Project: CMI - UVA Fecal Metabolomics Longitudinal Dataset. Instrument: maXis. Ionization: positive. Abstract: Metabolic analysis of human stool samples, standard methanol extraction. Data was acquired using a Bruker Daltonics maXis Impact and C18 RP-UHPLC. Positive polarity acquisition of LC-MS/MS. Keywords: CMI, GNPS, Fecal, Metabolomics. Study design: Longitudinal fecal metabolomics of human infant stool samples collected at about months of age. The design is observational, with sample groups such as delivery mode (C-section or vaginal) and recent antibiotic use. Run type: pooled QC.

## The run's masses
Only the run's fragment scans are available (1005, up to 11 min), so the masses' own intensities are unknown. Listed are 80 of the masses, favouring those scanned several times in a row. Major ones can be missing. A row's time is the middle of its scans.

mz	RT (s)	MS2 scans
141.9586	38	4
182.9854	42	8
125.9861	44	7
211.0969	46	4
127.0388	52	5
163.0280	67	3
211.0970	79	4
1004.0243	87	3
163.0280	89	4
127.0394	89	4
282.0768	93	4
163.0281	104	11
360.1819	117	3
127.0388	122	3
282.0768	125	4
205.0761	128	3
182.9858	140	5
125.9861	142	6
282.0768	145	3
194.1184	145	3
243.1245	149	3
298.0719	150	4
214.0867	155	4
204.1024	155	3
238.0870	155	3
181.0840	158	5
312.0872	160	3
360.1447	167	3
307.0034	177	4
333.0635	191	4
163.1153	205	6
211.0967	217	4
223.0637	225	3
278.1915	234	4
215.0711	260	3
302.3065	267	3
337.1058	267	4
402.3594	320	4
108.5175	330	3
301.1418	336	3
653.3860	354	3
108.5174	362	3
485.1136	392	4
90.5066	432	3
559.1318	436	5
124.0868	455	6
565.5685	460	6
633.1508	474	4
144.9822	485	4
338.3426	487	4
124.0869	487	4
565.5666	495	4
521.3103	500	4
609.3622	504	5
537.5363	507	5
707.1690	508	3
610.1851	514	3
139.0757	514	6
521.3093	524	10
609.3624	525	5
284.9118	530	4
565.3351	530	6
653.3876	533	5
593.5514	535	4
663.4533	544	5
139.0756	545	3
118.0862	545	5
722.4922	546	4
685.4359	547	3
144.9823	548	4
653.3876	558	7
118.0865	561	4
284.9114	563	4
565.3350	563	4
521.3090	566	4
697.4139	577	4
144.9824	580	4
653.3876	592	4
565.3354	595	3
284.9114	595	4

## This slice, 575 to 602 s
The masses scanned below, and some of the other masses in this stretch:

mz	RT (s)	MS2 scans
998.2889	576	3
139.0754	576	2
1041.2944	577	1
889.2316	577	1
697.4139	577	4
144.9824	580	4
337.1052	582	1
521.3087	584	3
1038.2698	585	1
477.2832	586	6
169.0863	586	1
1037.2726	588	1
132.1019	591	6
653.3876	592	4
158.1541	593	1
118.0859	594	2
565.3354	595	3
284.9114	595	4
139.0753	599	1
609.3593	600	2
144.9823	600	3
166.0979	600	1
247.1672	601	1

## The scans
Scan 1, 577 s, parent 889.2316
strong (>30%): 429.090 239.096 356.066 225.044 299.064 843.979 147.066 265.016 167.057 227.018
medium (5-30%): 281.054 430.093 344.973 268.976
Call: No annotation.

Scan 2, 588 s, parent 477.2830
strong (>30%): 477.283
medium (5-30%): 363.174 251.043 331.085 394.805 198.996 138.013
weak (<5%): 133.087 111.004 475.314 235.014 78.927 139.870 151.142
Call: Tentative composition C25H42NaO7+.

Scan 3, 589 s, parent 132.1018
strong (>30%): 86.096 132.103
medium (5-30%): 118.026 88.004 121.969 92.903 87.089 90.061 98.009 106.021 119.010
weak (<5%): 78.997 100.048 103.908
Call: C6H14NO2+; most likely C6H13NO2 as [M+H]+. No structure assigned. Estimated probability 0.82. Likely class: Carboxylic acids and derivatives.
Structure candidates for C6H13NO2 [M+H]+, most likely first:
- Leucine, CC(C)CC(N)C(=O)O, p=0.30
- Isoleucine, CCC(C)C(N)C(=O)O, p=0.04
- other, p=0.66
Fragment ions:
- 86.096 = C5H12N+ (loss of CH2O2)
- 132.103 = C6H14NO2+ precursor

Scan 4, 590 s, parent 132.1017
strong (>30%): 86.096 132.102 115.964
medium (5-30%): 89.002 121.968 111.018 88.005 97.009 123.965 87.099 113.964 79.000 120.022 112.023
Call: The ion is C6H14NO2+. This scan alone may not settle the call.

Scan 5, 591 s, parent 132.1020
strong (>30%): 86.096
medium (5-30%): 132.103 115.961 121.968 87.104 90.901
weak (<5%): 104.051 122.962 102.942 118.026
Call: C6H14NO2+; most likely C6H13NO2 as [M+H]+. No structure assigned. Estimated probability 0.93. Likely class: Carboxylic acids and derivatives. This scan alone may not settle the call.
Structure candidates for C6H13NO2 [M+H]+, most likely first:
- Leucine, CC(C)CC(N)C(=O)O, p=0.48
- Isoleucine, CCC(C)C(N)C(=O)O, p=0.06
- other, p=0.46
Fragment ions:
- 86.096 = C5H12N+ (loss of CH2O2)
- 132.103 = C6H14NO2+ precursor

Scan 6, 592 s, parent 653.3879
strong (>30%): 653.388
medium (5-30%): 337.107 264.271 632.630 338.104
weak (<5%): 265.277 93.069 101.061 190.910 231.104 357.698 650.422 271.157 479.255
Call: Small ions: 93.069 C7H9+.

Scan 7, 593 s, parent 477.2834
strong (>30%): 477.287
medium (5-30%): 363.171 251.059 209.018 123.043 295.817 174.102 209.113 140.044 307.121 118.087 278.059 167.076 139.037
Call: No confident match or formula.

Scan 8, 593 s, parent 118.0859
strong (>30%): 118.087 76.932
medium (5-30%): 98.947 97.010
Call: The ion is C5H12NO2+. This scan alone may not settle the call.

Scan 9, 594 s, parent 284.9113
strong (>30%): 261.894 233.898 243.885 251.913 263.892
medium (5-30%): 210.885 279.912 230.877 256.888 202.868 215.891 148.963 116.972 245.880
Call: Likely inorganic or metal-containing ion. This scan alone may not settle the call. Estimated probability 0.77.

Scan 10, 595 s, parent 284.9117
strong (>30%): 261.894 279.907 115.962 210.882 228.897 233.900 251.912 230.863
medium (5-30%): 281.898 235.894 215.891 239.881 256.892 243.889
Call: Likely inorganic or metal-containing ion. This scan alone may not settle the call. Estimated probability 0.77.

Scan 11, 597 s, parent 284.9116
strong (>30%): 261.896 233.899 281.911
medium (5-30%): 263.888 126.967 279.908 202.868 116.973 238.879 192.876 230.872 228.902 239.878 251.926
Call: Likely inorganic or metal-containing ion. This scan alone may not settle the call. Estimated probability 0.75.

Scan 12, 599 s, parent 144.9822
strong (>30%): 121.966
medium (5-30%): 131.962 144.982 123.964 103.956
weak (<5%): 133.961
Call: Likely inorganic or metal-containing ion. Estimated probability 0.80.

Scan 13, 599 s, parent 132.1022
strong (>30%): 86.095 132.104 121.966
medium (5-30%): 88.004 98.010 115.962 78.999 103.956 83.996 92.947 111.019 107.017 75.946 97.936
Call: The ion is C6H14NO2+. This scan alone may not settle the call.

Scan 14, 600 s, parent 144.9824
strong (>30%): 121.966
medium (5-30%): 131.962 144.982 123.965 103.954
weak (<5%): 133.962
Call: Likely inorganic or metal-containing ion. This scan alone may not settle the call. Estimated probability 0.66.

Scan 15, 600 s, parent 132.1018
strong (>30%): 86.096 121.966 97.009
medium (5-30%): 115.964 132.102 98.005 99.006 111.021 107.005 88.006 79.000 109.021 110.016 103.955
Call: The ion is C6H14NO2+. This scan alone may not settle the call. Some main peaks are unassigned, so the spectrum may be mixed.

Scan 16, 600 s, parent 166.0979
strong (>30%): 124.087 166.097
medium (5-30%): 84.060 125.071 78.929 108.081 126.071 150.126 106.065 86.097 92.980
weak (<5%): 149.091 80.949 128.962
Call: C8H12N3O+; most likely C8H11N3O as [M+H]+. No structure assigned. Estimated probability 0.95.
Structure candidates for C8H11N3O [M+H]+, most likely first:
- N-(4,6-dimethylpyrimidin-2-yl)acetamide, CC(=O)Nc1nc(C)cc(C)n1, p=0.15
- other, p=0.85
Fragment ions:
- 106.065 = C7H8N+ (loss of CH4N2O)
- 108.081 = C7H10N+ (loss of CH2N2O)
- 124.087 = C6H10N3+ (loss of C2H2O)
- 125.071 = C6H9N2O+ (loss of C2H3N)
- 166.097 = C8H12N3O+ precursor

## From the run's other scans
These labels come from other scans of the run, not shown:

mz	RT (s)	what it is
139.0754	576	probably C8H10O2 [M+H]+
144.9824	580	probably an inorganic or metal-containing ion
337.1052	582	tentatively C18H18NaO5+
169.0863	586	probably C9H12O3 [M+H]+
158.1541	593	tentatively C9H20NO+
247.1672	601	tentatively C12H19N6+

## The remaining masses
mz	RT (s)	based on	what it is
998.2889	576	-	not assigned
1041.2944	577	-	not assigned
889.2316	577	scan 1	not assigned
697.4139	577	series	probably an ethoxylated polymer, one of a series with steps of C2H4O
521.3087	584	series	probably an ethoxylated polymer, one of a series with steps of C2H4O
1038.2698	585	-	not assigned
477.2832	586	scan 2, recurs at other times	tentatively C25H42NaO7+ (perhaps background, or a peak's tail)
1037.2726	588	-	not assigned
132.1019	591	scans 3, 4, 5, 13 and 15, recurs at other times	probably C6H13NO2 [M+H]+ (perhaps background, or a peak's tail)
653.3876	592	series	probably an ethoxylated polymer, one of a series with steps of C2H4O
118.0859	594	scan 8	probably C5H12NO2+
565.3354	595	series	probably an ethoxylated polymer, one of a series with steps of C2H4O
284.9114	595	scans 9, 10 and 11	probably an inorganic or metal-containing ion
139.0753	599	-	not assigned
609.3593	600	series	probably an ethoxylated polymer, one of a series with steps of C2H4O
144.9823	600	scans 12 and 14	probably an inorganic or metal-containing ion
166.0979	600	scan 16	probably C8H11N3O [M+H]+